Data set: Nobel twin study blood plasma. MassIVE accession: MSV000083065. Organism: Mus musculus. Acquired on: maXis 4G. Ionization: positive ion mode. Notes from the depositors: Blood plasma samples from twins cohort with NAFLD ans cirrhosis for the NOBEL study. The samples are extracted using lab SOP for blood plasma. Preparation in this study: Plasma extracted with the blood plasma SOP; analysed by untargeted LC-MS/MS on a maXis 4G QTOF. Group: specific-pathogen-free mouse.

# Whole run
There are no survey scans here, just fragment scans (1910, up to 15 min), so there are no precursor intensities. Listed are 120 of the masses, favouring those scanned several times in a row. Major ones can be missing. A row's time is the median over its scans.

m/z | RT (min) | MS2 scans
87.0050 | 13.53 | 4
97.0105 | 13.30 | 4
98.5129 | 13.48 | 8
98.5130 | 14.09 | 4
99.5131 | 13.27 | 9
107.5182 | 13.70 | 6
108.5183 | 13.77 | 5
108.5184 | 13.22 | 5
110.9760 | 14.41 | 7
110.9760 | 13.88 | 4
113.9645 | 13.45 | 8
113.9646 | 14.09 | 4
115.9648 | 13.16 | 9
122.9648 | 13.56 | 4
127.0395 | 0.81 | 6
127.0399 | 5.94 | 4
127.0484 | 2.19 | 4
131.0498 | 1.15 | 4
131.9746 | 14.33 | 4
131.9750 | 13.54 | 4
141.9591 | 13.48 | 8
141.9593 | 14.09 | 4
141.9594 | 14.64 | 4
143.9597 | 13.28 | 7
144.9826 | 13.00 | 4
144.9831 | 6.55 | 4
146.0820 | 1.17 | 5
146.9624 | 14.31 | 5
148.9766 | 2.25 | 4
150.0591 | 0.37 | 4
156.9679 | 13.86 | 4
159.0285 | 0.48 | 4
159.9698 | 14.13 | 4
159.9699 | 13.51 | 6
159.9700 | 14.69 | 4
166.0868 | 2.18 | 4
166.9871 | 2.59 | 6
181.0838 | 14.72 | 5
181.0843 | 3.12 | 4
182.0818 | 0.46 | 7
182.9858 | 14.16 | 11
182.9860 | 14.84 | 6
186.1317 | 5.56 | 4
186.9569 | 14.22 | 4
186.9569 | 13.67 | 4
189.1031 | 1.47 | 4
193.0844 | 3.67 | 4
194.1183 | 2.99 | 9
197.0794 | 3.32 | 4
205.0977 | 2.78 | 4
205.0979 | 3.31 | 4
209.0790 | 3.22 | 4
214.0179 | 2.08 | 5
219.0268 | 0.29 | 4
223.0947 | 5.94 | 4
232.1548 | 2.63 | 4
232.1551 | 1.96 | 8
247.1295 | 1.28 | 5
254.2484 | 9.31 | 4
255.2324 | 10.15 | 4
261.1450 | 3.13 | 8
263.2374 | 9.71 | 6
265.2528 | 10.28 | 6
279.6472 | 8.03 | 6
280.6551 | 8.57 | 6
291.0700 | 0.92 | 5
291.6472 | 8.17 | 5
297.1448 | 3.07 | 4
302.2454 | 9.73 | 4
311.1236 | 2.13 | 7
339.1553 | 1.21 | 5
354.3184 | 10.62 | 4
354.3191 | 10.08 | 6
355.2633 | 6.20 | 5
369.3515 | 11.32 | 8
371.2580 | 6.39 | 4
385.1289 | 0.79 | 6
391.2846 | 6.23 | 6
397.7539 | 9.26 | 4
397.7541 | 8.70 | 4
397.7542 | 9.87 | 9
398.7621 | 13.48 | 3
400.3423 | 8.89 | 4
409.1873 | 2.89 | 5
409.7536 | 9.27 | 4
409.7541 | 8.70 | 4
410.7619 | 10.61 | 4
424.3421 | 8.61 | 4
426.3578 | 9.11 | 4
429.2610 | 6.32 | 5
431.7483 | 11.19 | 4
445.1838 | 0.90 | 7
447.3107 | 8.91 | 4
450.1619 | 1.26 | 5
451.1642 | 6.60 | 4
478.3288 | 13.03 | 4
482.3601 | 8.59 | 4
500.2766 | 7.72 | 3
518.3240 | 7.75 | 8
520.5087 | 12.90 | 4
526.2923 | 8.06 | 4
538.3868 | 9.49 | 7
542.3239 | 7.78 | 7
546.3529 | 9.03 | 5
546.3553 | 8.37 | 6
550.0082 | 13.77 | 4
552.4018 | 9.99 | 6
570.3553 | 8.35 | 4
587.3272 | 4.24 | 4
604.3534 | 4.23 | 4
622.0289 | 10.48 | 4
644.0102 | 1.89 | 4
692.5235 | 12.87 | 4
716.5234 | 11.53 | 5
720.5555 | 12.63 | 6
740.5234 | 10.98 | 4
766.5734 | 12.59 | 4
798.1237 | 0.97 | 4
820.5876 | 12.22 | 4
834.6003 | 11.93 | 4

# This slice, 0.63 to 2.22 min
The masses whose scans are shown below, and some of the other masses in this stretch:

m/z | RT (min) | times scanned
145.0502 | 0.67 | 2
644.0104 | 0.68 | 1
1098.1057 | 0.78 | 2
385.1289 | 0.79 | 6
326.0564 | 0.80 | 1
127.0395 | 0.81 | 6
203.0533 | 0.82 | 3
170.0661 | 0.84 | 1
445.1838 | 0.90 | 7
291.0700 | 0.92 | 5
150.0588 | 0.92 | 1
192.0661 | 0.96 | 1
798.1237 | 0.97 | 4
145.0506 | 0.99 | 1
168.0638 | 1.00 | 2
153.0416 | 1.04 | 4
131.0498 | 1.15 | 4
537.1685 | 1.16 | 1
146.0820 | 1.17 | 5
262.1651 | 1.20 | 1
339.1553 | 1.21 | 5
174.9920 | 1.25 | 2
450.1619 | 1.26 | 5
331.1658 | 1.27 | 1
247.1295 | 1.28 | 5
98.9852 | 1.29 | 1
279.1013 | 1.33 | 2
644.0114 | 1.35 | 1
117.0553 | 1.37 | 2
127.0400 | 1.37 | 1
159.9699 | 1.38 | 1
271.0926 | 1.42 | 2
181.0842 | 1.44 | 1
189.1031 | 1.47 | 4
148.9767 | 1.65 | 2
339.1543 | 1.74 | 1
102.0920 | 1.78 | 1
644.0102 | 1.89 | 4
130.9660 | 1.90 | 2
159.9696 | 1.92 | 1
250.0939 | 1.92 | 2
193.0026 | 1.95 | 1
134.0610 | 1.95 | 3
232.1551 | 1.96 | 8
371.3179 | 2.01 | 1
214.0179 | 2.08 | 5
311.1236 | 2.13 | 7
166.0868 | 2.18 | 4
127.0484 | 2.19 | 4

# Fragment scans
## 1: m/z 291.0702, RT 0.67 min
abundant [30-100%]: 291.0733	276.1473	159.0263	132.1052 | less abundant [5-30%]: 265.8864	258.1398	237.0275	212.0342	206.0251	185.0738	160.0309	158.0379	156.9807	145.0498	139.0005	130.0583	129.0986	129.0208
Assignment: Tentative composition C10H12N4NaO5+. A better scan would help confirm this. Much of the strong signal is not assigned to this ion.

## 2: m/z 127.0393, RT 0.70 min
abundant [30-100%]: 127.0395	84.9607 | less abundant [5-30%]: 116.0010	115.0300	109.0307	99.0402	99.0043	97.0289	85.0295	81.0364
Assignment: Tentative composition C6H7O3+. Much of the strong signal is not assigned to this ion.

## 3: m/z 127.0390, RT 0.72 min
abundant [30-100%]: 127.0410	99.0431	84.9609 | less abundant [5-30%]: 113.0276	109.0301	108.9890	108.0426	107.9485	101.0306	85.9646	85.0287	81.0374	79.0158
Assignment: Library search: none. No confident formula. Losses from the precursor: H2O to 109.0301. Fragments with one fitting formula: 85.0287 C4H5O2+.

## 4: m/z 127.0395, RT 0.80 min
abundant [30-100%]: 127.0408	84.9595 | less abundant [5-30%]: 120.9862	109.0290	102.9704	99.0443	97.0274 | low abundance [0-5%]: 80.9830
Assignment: Tentative composition C6H7O3+. A better scan would help confirm this.

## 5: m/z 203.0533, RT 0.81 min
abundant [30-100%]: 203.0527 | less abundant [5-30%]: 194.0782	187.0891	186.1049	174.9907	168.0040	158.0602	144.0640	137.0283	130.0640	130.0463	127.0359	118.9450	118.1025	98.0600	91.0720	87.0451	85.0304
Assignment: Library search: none. No confident formula. Fragments with one fitting formula: 87.0451 C4H7O2+.

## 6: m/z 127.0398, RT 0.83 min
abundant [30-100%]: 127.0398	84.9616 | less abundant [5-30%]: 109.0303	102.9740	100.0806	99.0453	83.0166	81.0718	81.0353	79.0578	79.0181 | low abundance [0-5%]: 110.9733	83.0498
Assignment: Tentative composition C6H7O3+. Much of the strong signal is not assigned to this ion.

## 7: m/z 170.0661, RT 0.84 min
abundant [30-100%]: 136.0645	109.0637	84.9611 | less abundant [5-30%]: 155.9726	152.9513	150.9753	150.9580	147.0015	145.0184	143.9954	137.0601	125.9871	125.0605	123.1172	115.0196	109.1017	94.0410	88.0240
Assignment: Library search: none. No confident formula.

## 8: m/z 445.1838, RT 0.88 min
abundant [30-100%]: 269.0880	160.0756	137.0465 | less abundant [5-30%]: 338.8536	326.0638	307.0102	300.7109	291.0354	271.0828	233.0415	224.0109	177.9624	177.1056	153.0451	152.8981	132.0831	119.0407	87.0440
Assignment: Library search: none. No confident formula. Fragments with one fitting formula: 137.0465 C5H5N4O+, 87.0440 C4H7O2+.

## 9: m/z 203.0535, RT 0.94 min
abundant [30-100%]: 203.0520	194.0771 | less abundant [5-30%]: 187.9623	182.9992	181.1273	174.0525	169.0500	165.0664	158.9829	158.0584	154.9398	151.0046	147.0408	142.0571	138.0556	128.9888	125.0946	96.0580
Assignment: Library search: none. No confident formula. Fragments with one fitting formula: 138.0556 C7H8NO2+.

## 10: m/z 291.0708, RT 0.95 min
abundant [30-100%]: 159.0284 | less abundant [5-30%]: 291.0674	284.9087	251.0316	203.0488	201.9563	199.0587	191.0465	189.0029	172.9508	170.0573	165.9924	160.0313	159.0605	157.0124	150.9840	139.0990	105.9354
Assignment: Tentatively Inosine, O=c1nc[nH]c2c1ncn2C1OC(CO)C(O)C1O (C10H12N4O5, [M+Na]+). This ion alone may not settle the call.
Assigned peaks:
139.0990 = C6H11N4+
159.0284 = C5H4N4NaO+
170.0573 = C6H8N3O3+
191.0465 = C9H7N2O3+

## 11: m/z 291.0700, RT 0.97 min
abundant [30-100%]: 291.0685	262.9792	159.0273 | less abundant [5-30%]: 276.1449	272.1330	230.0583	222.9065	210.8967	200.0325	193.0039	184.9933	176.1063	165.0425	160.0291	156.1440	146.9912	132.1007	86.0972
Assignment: Tentative composition C10H12N4NaO5+.

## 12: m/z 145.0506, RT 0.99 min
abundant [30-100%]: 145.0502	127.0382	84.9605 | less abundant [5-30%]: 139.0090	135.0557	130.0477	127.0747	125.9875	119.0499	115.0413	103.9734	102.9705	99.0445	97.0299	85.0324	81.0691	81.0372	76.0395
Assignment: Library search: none. No confident formula. Losses from the precursor: CH2O2 to 99.0445. Fragments with one fitting formula: 99.0445 C5H7O2+.

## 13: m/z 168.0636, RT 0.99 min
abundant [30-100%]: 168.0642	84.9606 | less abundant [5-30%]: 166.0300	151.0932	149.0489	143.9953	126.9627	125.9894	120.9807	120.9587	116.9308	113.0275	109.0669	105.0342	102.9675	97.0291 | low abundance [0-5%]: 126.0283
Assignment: Tentative composition C6H11NNaO3+. This ion alone may not settle the call. Much of the strong signal is not assigned to this ion.

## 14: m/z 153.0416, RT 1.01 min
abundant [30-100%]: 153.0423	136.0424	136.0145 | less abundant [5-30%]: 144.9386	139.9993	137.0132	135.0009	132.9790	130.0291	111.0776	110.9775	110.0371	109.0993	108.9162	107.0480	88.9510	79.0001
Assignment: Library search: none. No confident formula. Losses from the precursor: NH3 to 136.0145, HNCO to 110.0371.

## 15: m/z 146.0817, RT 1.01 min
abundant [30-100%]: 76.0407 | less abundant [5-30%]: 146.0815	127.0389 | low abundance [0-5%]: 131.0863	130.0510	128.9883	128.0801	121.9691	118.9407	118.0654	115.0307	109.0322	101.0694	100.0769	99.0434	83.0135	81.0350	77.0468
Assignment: Tentative composition C6H12NO3+. A better scan would help confirm this.

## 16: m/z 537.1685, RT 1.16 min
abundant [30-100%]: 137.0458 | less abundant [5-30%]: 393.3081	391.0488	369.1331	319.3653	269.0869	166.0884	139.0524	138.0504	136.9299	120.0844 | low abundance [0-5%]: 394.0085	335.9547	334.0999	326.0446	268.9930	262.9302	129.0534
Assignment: Tentative composition C20H25N8O10+.
Assigned peaks:
334.0999 = C10H16N5O8+
369.1331 = C17H17N6O4+

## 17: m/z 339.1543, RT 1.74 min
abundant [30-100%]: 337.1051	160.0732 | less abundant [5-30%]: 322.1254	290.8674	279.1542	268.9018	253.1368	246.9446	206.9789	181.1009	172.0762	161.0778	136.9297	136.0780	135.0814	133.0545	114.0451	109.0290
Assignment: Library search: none. No confident formula. Fragments with one fitting formula: 135.0814 C9H11O+, 109.0290 C6H5O2+.

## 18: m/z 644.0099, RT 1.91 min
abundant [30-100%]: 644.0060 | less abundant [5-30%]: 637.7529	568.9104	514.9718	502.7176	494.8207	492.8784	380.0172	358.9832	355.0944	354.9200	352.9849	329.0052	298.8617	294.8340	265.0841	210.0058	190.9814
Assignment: Likely inorganic or metal-containing ion.

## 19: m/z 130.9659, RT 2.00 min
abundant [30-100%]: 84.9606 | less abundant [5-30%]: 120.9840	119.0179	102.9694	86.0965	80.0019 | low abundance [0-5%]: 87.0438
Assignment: Likely inorganic or metal-containing ion.

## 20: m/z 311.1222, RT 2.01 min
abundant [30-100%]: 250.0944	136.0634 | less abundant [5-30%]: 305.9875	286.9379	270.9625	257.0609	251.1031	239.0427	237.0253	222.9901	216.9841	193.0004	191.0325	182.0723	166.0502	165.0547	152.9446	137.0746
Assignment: Tentative composition C14H19N2O6+. A better scan would help confirm this.

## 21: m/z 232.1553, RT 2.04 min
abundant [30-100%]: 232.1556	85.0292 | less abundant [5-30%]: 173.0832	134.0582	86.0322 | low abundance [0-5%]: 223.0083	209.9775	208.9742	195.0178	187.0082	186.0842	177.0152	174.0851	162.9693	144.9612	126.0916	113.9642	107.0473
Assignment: Tentative composition C11H22NO4+.
Assigned peaks:
85.0292 = C4H5O2+
126.0916 = C7H12NO+
232.1556 = precursor

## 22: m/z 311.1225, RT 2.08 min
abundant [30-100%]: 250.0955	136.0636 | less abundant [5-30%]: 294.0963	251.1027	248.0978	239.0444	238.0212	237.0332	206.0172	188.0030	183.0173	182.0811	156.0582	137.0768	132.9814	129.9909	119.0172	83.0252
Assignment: Tentatively Glutamyltyrosine, NC(CCC(=O)NC(Cc1ccc(O)cc1)C(=O)O)C(=O)O or a related isomer (C14H18N2O6, [M+H]+). Likely class: Carboxylic acids and derivatives. A better scan would help confirm this.
Assigned peaks:
83.0252 = C3H3N2O+
129.9909 = C4H2O5+•
136.0636 = C7H8N2O+•
156.0582 = C11H8O+•
182.0811 = C9H12NO3+
183.0173 = C7H5NO5+•
239.0444 = C10H9NO6+•
250.0955 = C12H14N2O4+•
251.1027 = C12H15N2O4+ (loss of C2H4O2)
Candidates for C14H18N2O6 [M+H]+, with the chance of each:
Glutamyltyrosine, NC(CCC(=O)NC(Cc1ccc(O)cc1)C(=O)O)C(=O)O 0.36
alpha-Glutamyl-Tyrosine, NC(CCC(=O)O)C(=O)NC(Cc1ccc(O)cc1)C(=O)O 0.06
NC(CCC(=O)NC(Cc1cccc(O)c1)C(=O)O)C(=O)O (in silico) 0.03
not listed 0.55

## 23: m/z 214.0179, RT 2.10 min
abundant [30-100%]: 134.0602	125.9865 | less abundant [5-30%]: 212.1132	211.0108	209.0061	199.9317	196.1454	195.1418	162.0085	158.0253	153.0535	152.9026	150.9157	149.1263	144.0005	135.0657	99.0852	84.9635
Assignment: Tentative composition C8H8NO4S+. A better scan would help confirm this. Much of the strong signal is not assigned to this ion.

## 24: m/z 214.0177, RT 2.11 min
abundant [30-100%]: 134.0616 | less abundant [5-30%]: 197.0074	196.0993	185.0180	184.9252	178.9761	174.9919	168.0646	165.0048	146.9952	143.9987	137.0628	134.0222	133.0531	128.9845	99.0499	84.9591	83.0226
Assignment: Ion formula C8H8NO4S+; adduct and structure open. A better scan would help confirm this. Much of the strong signal is not assigned to this ion.

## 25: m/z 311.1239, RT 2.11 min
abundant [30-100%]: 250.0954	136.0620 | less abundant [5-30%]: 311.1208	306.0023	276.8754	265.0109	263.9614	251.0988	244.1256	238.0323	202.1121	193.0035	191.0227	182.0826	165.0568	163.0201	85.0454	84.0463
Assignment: Ion formula C14H19N2O6+; adduct and structure open. A better scan would help confirm this.

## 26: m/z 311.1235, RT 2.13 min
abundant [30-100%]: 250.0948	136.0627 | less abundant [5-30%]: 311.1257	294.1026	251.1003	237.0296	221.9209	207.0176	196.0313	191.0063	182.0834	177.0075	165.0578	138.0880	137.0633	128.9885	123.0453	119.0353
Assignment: Tentatively Glutamyltyrosine, NC(CCC(=O)NC(Cc1ccc(O)cc1)C(=O)O)C(=O)O or a related isomer (C14H18N2O6, [M+H]+). Likely class: Carboxylic acids and derivatives. A better scan would help confirm this.
Assigned peaks:
119.0353 = C4H7O4+
123.0453 = C7H7O2+
136.0627 = C7H8N2O+•
165.0578 = C12H7N+•
250.0948 = C12H14N2O4+•
311.1257 = precursor
Candidates for C14H18N2O6 [M+H]+, with the chance of each:
Glutamyltyrosine, NC(CCC(=O)NC(Cc1ccc(O)cc1)C(=O)O)C(=O)O 0.40
alpha-Glutamyl-Tyrosine, NC(CCC(=O)O)C(=O)NC(Cc1ccc(O)cc1)C(=O)O 0.11
NC(CCC(=O)NC(Cc1cccc(O)c1)C(=O)O)C(=O)O (in silico) 0.03
not listed 0.46

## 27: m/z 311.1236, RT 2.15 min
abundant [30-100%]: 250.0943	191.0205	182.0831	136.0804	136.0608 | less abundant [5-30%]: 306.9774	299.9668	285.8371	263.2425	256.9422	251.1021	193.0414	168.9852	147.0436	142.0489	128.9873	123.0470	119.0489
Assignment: Tentative composition C14H19N2O6+.

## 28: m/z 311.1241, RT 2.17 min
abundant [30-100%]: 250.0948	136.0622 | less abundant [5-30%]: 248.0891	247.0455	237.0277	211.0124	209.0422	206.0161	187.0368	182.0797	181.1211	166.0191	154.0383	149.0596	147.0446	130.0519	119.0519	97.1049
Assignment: Ion formula C14H19N2O6+; adduct and structure open. A better scan would help confirm this.

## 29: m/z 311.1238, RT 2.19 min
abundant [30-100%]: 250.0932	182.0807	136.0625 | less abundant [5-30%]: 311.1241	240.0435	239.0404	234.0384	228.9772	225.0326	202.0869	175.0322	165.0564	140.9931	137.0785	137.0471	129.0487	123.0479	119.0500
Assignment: Tentative composition C14H19N2O6+.

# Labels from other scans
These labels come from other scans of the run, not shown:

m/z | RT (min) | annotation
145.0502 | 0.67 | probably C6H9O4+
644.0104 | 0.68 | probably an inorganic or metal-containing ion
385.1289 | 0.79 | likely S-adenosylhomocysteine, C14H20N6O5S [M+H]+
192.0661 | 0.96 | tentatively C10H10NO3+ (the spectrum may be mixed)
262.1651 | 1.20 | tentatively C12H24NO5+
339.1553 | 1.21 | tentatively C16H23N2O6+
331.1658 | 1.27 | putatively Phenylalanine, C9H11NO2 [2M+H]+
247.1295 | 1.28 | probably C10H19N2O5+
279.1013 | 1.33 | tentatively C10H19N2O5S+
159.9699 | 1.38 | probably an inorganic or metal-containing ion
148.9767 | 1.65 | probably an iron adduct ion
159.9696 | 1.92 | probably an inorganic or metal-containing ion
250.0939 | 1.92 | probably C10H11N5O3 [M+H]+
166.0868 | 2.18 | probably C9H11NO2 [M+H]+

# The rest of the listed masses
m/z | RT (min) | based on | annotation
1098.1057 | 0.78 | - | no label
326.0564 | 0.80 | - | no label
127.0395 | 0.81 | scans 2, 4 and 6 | tentatively C6H7O3+ (the spectrum may be mixed)
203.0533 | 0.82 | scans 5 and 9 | no label
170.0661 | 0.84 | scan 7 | no label
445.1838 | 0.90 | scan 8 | no label
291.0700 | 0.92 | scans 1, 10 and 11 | tentatively Inosine, C10H12N4O5 [M+Na]+
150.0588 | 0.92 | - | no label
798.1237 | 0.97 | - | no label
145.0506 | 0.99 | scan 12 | no label
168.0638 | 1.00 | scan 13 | tentatively C6H11NNaO3+ (the spectrum may be mixed)
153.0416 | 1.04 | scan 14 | no label
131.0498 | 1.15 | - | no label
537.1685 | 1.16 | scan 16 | tentatively C20H25N8O10+
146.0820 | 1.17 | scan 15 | tentatively C6H12NO3+
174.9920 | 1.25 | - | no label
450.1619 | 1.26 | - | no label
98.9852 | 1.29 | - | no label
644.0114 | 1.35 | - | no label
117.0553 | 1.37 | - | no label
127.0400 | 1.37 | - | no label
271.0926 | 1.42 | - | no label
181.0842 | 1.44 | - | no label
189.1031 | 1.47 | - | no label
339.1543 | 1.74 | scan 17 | no label
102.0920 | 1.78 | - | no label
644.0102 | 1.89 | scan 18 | probably an inorganic or metal-containing ion
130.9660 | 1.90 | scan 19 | probably an inorganic or metal-containing ion
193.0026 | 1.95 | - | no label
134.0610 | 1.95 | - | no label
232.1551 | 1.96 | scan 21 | tentatively C11H22NO4+
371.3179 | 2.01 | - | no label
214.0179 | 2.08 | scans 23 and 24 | tentatively C8H8NO4S+ (the spectrum may be mixed)
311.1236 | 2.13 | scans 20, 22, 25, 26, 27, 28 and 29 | tentatively Glutamyltyrosine or an isomer, C14H18N2O6 [M+H]+
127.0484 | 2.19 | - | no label